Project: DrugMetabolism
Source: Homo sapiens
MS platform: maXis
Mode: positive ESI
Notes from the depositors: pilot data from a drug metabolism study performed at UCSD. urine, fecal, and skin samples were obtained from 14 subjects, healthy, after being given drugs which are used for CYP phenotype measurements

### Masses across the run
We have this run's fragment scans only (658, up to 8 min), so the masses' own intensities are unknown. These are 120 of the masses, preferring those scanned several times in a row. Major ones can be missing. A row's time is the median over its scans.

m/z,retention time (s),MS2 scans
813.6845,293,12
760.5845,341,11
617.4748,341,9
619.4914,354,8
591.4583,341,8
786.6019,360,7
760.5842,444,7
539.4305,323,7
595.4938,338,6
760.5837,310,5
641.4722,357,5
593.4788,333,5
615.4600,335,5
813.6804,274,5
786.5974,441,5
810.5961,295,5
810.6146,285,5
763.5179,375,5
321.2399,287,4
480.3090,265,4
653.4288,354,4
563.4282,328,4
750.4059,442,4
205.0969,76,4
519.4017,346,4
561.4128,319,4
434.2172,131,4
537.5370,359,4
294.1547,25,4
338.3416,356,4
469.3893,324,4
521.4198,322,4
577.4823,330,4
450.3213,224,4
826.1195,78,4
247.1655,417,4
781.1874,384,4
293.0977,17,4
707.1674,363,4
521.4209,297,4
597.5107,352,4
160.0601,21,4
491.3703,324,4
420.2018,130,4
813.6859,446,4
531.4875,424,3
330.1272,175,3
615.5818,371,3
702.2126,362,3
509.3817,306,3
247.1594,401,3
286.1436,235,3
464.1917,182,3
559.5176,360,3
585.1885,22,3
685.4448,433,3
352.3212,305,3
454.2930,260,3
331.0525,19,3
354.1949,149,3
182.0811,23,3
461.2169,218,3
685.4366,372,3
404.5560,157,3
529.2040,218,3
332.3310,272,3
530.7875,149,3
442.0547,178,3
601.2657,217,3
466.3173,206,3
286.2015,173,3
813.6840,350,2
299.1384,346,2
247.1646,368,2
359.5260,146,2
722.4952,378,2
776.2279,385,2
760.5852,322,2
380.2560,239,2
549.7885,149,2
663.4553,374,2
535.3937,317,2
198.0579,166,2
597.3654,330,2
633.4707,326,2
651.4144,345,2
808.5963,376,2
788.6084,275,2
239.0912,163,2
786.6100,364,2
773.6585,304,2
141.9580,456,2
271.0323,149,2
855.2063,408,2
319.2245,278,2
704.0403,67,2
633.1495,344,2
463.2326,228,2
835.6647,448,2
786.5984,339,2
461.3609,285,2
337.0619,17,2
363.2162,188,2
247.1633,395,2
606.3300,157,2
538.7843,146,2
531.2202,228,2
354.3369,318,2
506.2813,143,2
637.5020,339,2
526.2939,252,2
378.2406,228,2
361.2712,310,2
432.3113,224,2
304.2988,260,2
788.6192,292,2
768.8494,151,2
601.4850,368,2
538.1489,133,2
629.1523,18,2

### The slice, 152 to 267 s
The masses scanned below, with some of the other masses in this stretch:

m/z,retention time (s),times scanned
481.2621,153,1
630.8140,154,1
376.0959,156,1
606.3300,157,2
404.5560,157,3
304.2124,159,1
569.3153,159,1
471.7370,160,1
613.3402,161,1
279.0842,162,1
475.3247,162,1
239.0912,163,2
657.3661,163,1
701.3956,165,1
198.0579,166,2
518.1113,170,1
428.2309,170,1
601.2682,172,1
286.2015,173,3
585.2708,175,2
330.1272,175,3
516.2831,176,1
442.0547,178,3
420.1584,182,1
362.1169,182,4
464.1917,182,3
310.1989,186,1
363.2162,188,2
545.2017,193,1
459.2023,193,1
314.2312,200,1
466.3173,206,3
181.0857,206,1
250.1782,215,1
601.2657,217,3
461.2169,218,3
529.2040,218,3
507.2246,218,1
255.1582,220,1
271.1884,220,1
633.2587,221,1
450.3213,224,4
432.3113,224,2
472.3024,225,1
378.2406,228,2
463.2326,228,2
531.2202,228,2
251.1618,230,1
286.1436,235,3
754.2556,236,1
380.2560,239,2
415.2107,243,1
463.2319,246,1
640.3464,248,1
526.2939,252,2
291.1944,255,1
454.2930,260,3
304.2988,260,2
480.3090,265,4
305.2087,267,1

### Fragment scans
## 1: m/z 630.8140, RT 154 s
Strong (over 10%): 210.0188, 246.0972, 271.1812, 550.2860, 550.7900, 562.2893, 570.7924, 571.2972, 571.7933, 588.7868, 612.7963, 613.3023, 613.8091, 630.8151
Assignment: Precursor loses C2H4O2 to 570.7924. Formula: undetermined. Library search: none.

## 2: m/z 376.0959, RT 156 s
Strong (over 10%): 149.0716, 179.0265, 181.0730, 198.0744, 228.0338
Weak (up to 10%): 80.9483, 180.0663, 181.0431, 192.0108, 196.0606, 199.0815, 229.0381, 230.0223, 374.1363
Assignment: C17H17N3O5S, [M+H]+: COc1ccc2[nH]c(S(=O)Cc3ncc(C(=O)O)c(OC)c3C)nc2c1 or an isomer (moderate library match).
Peaks: 149.0716 = C8H9N2O+; 179.0265 = C8H7N2OS+ (C9H11NO4 lost); 196.0606 = C9H10NO4+ (C8H8N2OS lost); 198.0744 = C9H12NO4+ (C8H6N2OS lost)

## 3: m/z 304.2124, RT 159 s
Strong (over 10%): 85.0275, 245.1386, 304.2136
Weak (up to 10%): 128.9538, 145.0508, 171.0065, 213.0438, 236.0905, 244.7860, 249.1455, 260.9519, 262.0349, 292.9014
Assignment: Composition C15H30NO5+; not identified further. This scan alone may not settle the call.

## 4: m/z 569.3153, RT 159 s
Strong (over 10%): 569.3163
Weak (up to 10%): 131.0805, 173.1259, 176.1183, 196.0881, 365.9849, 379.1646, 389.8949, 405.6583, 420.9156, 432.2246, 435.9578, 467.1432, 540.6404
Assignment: Composition C24H50NaO13+; not identified further. Another ion of the same compound would help confirm this.

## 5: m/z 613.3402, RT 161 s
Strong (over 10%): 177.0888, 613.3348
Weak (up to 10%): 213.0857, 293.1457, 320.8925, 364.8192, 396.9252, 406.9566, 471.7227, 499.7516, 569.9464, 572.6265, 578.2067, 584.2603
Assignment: Ion formula probably C26H54NaO14+. Another ion of the same compound would help confirm this.

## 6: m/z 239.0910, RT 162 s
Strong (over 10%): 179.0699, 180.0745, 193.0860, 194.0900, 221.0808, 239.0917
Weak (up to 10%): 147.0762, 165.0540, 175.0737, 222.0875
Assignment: Likely formula C12H14O5 ([M+H]+, ion C12H15O5+). (p = 0.97).
Chance of each structure for C12H14O5 [M+H]+: 35% 3-carboxy-4-methyl-5-propylene-2-furanpropanoic acid, CC=Cc1oc(CCC(=O)O)c(C(=O)O)c1C; 14% 3,4-dimethyl-5-carboxyethyl-2-furanacrylic acid, Cc1c(C=CC(=O)O)oc(CCC(=O)O)c1C; 4% CC1=CC(=O)C(CC(=O)O)(CC(=O)O)C(C)=C1; 3% CC1=CC=C(C)C(CC(=O)O)(CC(=O)O)C1=O; 44% not listed
Peaks: 165.0540 = C9H9O3+ (C3H6O2 lost); 175.0737 = C11H11O2+ (CH2O2 + H2O lost); 179.0699 = C10H11O3+ (C2H4O2 lost); 193.0860 = C11H13O3+ (CH2O2 lost); 221.0808 = C12H13O4+ (H2O lost); 239.0917 = C12H15O5+ precursor

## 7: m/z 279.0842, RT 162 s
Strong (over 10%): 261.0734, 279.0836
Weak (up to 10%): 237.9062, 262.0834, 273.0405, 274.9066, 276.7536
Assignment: Ion formula probably C12H16NaO6+. This scan alone may not settle the call.

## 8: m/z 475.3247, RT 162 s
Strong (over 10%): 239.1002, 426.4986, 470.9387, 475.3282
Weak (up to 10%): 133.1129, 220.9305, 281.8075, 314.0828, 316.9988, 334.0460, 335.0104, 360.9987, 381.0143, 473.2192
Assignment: Composition C24H44N4NaO4+; not identified further. Another ion of the same compound would help confirm this.

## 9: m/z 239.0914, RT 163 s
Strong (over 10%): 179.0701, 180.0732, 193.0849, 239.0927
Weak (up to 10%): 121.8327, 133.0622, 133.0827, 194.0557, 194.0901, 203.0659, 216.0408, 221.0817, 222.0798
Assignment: Likely formula C12H14O5 ([M+H]+, ion C12H15O5+). (p = 0.96).
Chance of each structure for C12H14O5 [M+H]+: 35% 3-carboxy-4-methyl-5-propylene-2-furanpropanoic acid, CC=Cc1oc(CCC(=O)O)c(C(=O)O)c1C; 14% 3,4-dimethyl-5-carboxyethyl-2-furanacrylic acid, Cc1c(C=CC(=O)O)oc(CCC(=O)O)c1C; 4% CC1=CC(=O)C(CC(=O)O)(CC(=O)O)C(C)=C1; 3% CC1=CC=C(C)C(CC(=O)O)(CC(=O)O)C1=O; 44% not listed
Peaks: 179.0701 = C10H11O3+ (C2H4O2 lost); 193.0849 = C11H13O3+ (CH2O2 lost); 221.0817 = C12H13O4+ (H2O lost); 239.0927 = C12H15O5+ precursor

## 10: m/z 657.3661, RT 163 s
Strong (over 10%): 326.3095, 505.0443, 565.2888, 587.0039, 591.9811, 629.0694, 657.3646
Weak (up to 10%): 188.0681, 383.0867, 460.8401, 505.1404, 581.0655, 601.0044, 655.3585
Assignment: Ion formula probably C28H58NaO15+. Another ion of the same compound would help confirm this.

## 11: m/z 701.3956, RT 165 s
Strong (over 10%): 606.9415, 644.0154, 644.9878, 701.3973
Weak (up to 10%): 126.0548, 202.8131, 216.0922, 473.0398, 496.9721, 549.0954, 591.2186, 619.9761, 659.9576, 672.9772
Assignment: Ion formula probably C30H62NaO16+. Another ion of the same compound would help confirm this.

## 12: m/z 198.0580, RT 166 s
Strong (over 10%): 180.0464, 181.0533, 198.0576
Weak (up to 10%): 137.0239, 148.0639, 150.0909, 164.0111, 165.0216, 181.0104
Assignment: Likely formula C9H11NO2S ([M+H]+, ion C9H12NO2S+). (p = 0.83).
Peaks: 150.0909 = C9H12NO+ (OS lost); 180.0464 = C9H10NOS+ (H2O lost); 198.0576 = C9H12NO2S+ precursor

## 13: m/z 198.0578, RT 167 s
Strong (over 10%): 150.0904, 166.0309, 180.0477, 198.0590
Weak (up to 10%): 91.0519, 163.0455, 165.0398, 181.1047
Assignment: Ion formula probably C9H12NO2S+. (p = 0.86).
Peaks: 150.0904 = C9H12NO+ (OS lost); 166.0309 = C8H8NOS+ (CH4O lost); 180.0477 = C9H10NOS+ (H2O lost); 198.0590 = C9H12NO2S+ precursor

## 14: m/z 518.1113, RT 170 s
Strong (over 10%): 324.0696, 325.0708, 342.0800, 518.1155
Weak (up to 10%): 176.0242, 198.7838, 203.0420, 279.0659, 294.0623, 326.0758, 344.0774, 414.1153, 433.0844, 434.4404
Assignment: Ion formula probably C24H22ClFN3O7+. (p = 0.58).
Chance of each structure for C24H21ClFN3O7 [M+H]+: 32% 1-hydroxymidazolam beta-glucuronide, O=C(O)C1OC(OCc2ncc3n2-c2ccc(Cl)cc2C(c2ccccc2F)=NC3)C(O)C(O)C1O; 13% 4-hydroxymidazolam beta-glucuronide, Cc1ncc2n1-c1ccc(Cl)cc1C(c1ccccc1F)=NC2OC1OC(C(=O)O)C(O)C(O)C1O; 10% O=C(O)C1OC(OCc2cnc3n2-c2ccc(Cl)cc2C(c2ccccc2F)=NC3)C(O)C(O)C1O; 45% not listed
Peaks: 203.0420 = C4H12ClN2O5+; 342.0800 = C18H14ClFN3O+ (C6H8O6 lost); 414.1153 = C21H21ClN3O4+ (C3HFO3 lost); 433.0844 = C22H19ClFO6+ (C2H3N3O lost); 518.1155 = C24H22ClFN3O7+ precursor

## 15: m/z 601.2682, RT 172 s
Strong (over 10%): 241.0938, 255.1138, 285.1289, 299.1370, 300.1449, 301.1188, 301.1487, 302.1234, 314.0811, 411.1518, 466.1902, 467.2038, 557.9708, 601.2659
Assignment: Likely formula C33H36N4O7 ([M+H]+, ion C33H37N4O7+). (p = 0.83). Likely class: Tetrapyrroles and derivatives. This scan alone may not settle the call.
Peaks: 285.1289 = C21H17O+; 299.1370 = C17H19N2O3+; 300.1449 = C14H22NO6+; 301.1487 = C12H21N4O5+; 314.0811 = C20H12NO3+; 411.1518 = C22H23N2O6+ (C11H14N2O lost); 601.2659 = C33H37N4O7+ precursor

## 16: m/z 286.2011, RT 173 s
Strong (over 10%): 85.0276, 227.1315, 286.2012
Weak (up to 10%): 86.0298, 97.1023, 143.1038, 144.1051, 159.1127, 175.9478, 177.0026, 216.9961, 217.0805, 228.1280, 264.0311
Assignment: Composition C15H28NO4+; not identified further.

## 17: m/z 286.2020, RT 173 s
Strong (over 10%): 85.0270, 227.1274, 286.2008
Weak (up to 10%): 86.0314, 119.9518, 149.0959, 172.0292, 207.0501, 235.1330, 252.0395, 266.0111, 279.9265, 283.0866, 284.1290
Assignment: [M+H]+ of CAR 8:1, C15H27NO4 (rule-based lipid annotation).
Peaks: 85.0270 = C4H5O2+; 149.0959 = C10H13O+; 227.1274 = C12H19O4+ (C3H9N lost); 286.2008 = C15H28NO4+ precursor

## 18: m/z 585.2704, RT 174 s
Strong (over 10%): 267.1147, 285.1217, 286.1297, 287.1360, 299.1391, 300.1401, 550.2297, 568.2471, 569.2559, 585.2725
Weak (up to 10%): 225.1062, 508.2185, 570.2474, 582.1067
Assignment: Ion formula probably C33H37N4O6+. (p = 0.84). Likely class: Tetrapyrroles and derivatives.
Chance of each structure for C33H36N4O6 [M+H]+: 10% C=CC1=C(C)C(=O)NC1=Cc1[nH]c(Cc2[nH]c(C=C3NC(=O)C(C)=C3C=C)c(C)c2CCC(=O)O)c(CCC(=O)O)c1C; 3% C=C=c1c(C)c(O)[nH]c1=Cc1[nH]c(Cc2[nH]c(C=c3[nH]c(O)c(C)c3=C=C)c(C)c2CCC(=O)O)c(CCC(=O)O)c1C; 3% C=CC1=C(C)C(=O)NC1=Cc1[nH]c(Cc2[nH]c(C=C3N=C4OCCC4=C3C)c(C)c2CCC(=O)O)c(CCC(=O)O)c1C; 84% not listed
Peaks: 225.1062 = C7H17N2O6+; 267.1147 = C21H15+; 285.1217 = C16H17N2O3+; 508.2185 = C31H30N3O4+ (C2H7NO2 lost); 550.2297 = C33H32N3O5+ (H2O + NH3 lost); 568.2471 = C33H34N3O6+ (NH3 lost); 585.2725 = C33H37N4O6+ precursor

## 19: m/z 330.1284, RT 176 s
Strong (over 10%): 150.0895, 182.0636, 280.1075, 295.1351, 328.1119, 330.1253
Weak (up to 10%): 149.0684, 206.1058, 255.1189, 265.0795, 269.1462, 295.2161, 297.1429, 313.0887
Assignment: Ion formula probably C17H20N3O2S+.

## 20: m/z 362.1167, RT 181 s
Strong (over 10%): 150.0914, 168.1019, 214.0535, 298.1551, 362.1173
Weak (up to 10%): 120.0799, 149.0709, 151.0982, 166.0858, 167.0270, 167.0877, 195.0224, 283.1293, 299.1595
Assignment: [M+H]+ of C17H19N3O4S. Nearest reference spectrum Omeprazole sulfone, COc1ccc2[nH]c(S(=O)(=O)Cc3ncc(C)c(OC)c3C)nc2c1; the fit is partial, so an isomer is as likely. Belongs to Organoheterocyclic compounds > Benzimidazoles.
Peaks: 120.0799 = C8H10N+; 149.0709 = C8H9N2O+; 150.0914 = C9H12NO+; 166.0858 = C9H12NO2+ (C8H8N2O2S lost); 168.1019 = C9H14NO2+ (C8H6N2O2S lost); 214.0535 = C9H12NO3S+ (C8H8N2O lost); 298.1551 = C17H20N3O2+ (O2S lost); 362.1173 = C17H20N3O4S+ precursor

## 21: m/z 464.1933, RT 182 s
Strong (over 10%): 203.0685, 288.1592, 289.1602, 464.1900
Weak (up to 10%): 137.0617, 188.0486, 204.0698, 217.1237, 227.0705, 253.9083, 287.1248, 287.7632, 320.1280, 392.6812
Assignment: Likely formula C23H29NO9 ([M+H]+, ion C23H30NO9+). (p = 0.92). Likely class: Organooxygen compounds.
Chance of each structure for C23H29NO9 [M+H]+: 20% COc1cc(C=CC=CC(=O)N2CCCCC2)ccc1OC1OC(C(=O)O)C(O)C(O)C1O (in silico); 80% not listed
Peaks: 203.0685 = C12H11O3+; 227.0705 = C14H11O3+; 287.1248 = C17H19O4+ (C6H11NO5 lost); 288.1592 = C17H22NO3+ (C6H8O6 lost); 320.1280 = C20H18NO3+; 464.1900 = C23H30NO9+ precursor

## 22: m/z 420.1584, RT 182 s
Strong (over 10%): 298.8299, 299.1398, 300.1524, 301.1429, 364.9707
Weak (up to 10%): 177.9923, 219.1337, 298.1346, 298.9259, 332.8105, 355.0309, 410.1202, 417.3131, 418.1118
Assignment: Ion formula probably C20H26N3O5S+. (p = 0.51).
Chance of each structure for C20H25N3O5S [M+H]+: 18% Cc1ccc(O)c(OCC(=O)Nc2ccc(N3CCN(S(C)(=O)=O)CC3)cc2)c1 (in silico); 82% not listed
Peaks: 219.1337 = C9H19N2O4+; 298.1346 = C17H20N3S+ (C3H6O5 lost)

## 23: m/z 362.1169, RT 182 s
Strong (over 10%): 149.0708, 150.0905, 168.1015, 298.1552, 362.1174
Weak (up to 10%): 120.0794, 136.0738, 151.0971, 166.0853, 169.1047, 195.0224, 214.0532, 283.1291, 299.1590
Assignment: Formula C17H19N3O4S, ion [M+H]+. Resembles Omeprazole sulfone (COc1ccc2[nH]c(S(=O)(=O)Cc3ncc(C)c(OC)c3C)nc2c1) but not peak for peak; possibly an isomer. Belongs to Benzimidazoles.
Peaks: 120.0794 = C8H10N+; 136.0738 = C8H10NO+; 149.0708 = C8H9N2O+; 150.0905 = C9H12NO+; 166.0853 = C9H12NO2+ (C8H8N2O2S lost); 168.1015 = C9H14NO2+ (C8H6N2O2S lost); 214.0532 = C9H12NO3S+ (C8H8N2O lost); 298.1552 = C17H20N3O2+ (O2S lost); 362.1174 = C17H20N3O4S+ precursor

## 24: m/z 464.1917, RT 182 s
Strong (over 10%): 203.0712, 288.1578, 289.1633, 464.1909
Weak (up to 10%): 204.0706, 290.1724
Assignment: Likely formula C23H29NO9 ([M+H]+, ion C23H30NO9+). (p = 0.95). Likely class: Organooxygen compounds.
Chance of each structure for C23H29NO9 [M+H]+: 20% COc1cc(C=CC=CC(=O)N2CCCCC2)ccc1OC1OC(C(=O)O)C(O)C(O)C1O (in silico); 80% not listed
Peaks: 203.0712 = C12H11O3+; 288.1578 = C17H22NO3+ (C6H8O6 lost); 290.1724 = C17H24NO3+ (C6H6O6 lost); 464.1909 = C23H30NO9+ precursor

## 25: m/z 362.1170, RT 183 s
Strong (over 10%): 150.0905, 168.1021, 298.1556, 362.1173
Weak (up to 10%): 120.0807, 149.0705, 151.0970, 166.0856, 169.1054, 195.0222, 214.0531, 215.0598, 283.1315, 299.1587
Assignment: [M+H]+ of C17H19N3O4S. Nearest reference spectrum Omeprazole sulfone, COc1ccc2[nH]c(S(=O)(=O)Cc3ncc(C)c(OC)c3C)nc2c1; the fit is partial, so an isomer is as likely. Belongs to Organoheterocyclic compounds / Benzimidazoles.
Peaks: 120.0807 = C8H10N+; 149.0705 = C8H9N2O+; 150.0905 = C9H12NO+; 166.0856 = C9H12NO2+ (C8H8N2O2S lost); 168.1021 = C9H14NO2+ (C8H6N2O2S lost); 214.0531 = C9H12NO3S+ (C8H8N2O lost); 298.1556 = C17H20N3O2+ (O2S lost); 362.1173 = C17H20N3O4S+ precursor

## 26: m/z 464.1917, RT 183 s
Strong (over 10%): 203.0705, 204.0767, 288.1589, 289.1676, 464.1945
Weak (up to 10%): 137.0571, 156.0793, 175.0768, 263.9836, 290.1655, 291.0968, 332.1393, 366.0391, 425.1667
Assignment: Likely formula C23H29NO9 ([M+H]+, ion C23H30NO9+). (p = 0.93). Likely class: Organooxygen compounds.
Chance of each structure for C23H29NO9 [M+H]+: 20% COc1cc(C=CC=CC(=O)N2CCCCC2)ccc1OC1OC(C(=O)O)C(O)C(O)C1O (in silico); 80% not listed
Peaks: 156.0793 = C11H10N+; 203.0705 = C12H11O3+; 288.1589 = C17H22NO3+ (C6H8O6 lost); 464.1945 = C23H30NO9+ precursor

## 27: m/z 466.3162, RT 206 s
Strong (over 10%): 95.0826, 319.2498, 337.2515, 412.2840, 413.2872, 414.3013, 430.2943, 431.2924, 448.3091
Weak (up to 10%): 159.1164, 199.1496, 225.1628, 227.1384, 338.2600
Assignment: [M+H]+ of C26H43NO6. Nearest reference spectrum glycocholic acid, CC(CCC(=O)NCC(=O)O)C1CCC2C3C(O)CC4CC(O)CCC4(C)C3CC(O)C12C; the fit is partial, so an isomer is as likely. Belongs to Lipids and lipid-like molecules / Steroids and steroid derivatives.
Peaks: 159.1164 = C12H15+; 225.1628 = C17H21+; 337.2515 = C24H33O+; 412.2840 = C26H38NO3+ (3 H2O lost); 430.2943 = C26H40NO4+ (2 H2O lost)

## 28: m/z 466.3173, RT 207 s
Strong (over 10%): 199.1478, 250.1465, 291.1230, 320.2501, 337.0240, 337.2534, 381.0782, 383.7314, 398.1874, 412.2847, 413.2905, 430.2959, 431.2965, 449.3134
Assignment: Composition C26H44NO6+; not identified further. (p = 0.99). Likely class: Steroids and steroid derivatives.
Peaks: 199.1478 = C15H19+; 412.2847 = C26H38NO3+ (3 H2O lost); 430.2959 = C26H40NO4+ (2 H2O lost)

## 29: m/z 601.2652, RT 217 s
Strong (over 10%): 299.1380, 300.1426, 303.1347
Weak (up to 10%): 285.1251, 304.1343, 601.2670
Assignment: Composition C33H37N4O7+; not identified further. (p = 0.95). Likely class: Tetrapyrroles and derivatives.
Peaks: 299.1380 = C17H19N2O3+; 304.1343 = C20H18NO2+; 601.2670 = C33H37N4O7+ precursor

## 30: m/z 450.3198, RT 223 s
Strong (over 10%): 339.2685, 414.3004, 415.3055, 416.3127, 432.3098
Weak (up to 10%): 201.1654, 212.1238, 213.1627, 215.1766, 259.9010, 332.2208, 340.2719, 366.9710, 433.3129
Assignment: [M+H]+ of C26H43NO5: Glycoursodeoxycholic acid, CC(CCC(=O)NCC(=O)O)C1CCC2C3C(O)CC4CC(O)CCC4(C)C3CCC12C, or an isomer much like it. (p = 0.93). Likely class: Steroids and steroid derivatives.
Peaks: 213.1627 = C16H21+; 215.1766 = C16H23+; 332.2208 = C20H30NO3+ (C6H14O2 lost); 339.2685 = C24H35O+; 414.3004 = C26H40NO3+ (2 H2O lost); 432.3098 = C26H42NO4+ (H2O lost)

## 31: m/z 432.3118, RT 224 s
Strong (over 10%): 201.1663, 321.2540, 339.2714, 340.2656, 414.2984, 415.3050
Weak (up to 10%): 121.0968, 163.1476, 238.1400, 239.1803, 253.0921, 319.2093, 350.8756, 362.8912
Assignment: Comes out with scan 30, and together they fit one molecule, C26H43NO5, as [M+H]+ there and [M+H-H2O]+ here. That would make the ion C26H42NO4+.
Peaks: 163.1476 = C12H19+; 239.1803 = C18H23+ (C8H19NO4 lost); 321.2540 = C24H33+; 340.2656 = C23H34NO+ (C3H8O3 lost); 414.2984 = C26H40NO3+ (H2O lost)

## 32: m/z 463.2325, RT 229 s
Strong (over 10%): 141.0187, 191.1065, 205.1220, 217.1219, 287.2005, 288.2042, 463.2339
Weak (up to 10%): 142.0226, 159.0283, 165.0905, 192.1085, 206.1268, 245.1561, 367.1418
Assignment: Composition C25H35O8+; not identified further. (p = 0.98).
Peaks: 141.0187 = C6H5O4+; 159.0283 = C6H7O5+; 165.0905 = C10H13O2+; 191.1065 = C12H15O2+; 205.1220 = C13H17O2+; 217.1219 = C14H17O2+; 287.2005 = C19H27O2+ (C6H8O6 lost); 463.2339 = C25H35O8+ precursor

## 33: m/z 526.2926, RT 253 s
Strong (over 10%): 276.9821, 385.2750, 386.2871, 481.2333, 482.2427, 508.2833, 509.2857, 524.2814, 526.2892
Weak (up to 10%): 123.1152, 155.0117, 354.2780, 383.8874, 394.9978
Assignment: lysophosphatidylethanolamine; LPE 22:6; C27H44NO7P; [M+H]+. The chain is known only by its carbons and double bonds.
Peaks: 123.1152 = C9H15+; 385.2750 = C25H37O3+ (C2H8NO4P lost); 481.2333 = C25H38O7P+ (C2H7N lost); 508.2833 = C27H43NO6P+ (H2O lost); 526.2892 = C27H45NO7P+ precursor

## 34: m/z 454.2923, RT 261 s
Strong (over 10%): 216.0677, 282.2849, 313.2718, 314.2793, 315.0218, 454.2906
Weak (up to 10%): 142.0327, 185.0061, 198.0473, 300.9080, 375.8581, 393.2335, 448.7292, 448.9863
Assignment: [M+H]+ of LPE 16:0, C21H44NO7P (rule-based lipid annotation). The spectrum gives chain length, not branching or attachment site.
Peaks: 313.2718 = C19H37O3+ (C2H8NO4P lost); 454.2906 = C21H45NO7P+ precursor

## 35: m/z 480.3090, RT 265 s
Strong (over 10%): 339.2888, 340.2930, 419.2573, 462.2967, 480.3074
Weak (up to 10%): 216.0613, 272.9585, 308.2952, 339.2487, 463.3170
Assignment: Lipid: LPE 18:1 (C23H46NO7P, [M+H]+).
Peaks: 216.0613 = C5H15NO6P+; 308.2952 = C20H38NO+ (C3H9O6P lost); 339.2487 = C20H35O4+; 339.2888 = C21H39O3+ (C2H8NO4P lost); 419.2573 = C21H40O6P+ (C2H7NO lost); 462.2967 = C23H45NO6P+ (H2O lost); 480.3074 = C23H47NO7P+ precursor

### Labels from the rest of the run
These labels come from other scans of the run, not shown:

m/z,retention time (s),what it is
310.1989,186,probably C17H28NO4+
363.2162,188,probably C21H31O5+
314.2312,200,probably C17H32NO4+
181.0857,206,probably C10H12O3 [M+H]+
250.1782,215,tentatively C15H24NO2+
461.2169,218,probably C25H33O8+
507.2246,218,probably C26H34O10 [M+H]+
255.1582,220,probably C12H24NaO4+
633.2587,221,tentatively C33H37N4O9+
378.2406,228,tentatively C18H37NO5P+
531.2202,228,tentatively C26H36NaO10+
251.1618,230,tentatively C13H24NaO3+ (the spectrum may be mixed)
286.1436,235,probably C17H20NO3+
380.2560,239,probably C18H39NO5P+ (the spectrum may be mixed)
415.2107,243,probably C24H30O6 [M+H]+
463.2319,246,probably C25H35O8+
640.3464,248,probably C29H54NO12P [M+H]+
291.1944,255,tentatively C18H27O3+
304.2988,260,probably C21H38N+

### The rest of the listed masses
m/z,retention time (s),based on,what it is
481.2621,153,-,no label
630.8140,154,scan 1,no label
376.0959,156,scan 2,"tentatively COc1ccc2[nH]c(S(=O)Cc3ncc(C(=O)O)c(OC)c3C)nc2c1 or an isomer, C17H17N3O5S [M+H]+"
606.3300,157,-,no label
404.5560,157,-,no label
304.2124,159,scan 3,probably C15H30NO5+
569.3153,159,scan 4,probably C24H50NaO13+
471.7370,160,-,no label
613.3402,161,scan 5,tentatively C26H54NaO14+
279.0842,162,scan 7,tentatively C12H16NaO6+
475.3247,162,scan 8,probably C24H44N4NaO4+
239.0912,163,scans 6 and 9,probably C12H14O5 [M+H]+
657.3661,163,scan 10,tentatively C28H58NaO15+
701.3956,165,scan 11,tentatively C30H62NaO16+
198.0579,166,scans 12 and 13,probably C9H11NO2S [M+H]+
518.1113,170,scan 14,tentatively C24H22ClFN3O7+
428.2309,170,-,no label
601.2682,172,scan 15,probably C33H36N4O7 [M+H]+
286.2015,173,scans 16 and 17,"CAR 8:1, C15H27NO4 [M+H]+"
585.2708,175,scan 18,tentatively C33H37N4O6+
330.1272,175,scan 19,tentatively C17H20N3O2S+
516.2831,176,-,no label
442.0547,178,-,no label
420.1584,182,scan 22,tentatively C20H26N3O5S+
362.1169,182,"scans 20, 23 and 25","tentatively Omeprazole sulfone or an isomer, C17H19N3O4S [M+H]+"
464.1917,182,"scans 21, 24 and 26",probably C23H29NO9 [M+H]+
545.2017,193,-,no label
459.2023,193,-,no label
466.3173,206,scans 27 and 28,"tentatively glycocholic acid or an isomer, C26H43NO6 [M+H]+"
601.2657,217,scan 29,C33H37N4O7+
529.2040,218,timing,probably [M+Na]+ of the molecule that gives 507.2246 (C26H34O10)
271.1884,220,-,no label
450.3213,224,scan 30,"Glycoursodeoxycholic acid or an isomer, C26H43NO5 [M+H]+"
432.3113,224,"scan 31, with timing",probably [M+H-H2O]+ of the molecule that gives 450.3213 (Glycoursodeoxycholic acid or an isomer)
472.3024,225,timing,probably [M+Na]+ of the molecule that gives 450.3213 (Glycoursodeoxycholic acid or an isomer)
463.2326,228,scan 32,C25H35O8+
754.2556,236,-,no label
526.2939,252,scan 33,"LPE 22:6, C27H44NO7P [M+H]+"
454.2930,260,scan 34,"LPE 16:0, C21H44NO7P [M+H]+"
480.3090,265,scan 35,"LPE 18:1, C23H46NO7P [M+H]+"
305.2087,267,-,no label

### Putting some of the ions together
- At 218 s, 2 masses probably come from one molecule, C26H34O10: 507.2246 [M+H]+ and 529.2040 [M+Na]+.
- At 224 s, 3 masses probably come from one molecule, Glycoursodeoxycholic acid or an isomer (C26H43NO5): 450.3213 [M+H]+, 472.3024 [M+Na]+ and 432.3113 [M+H-H2O]+.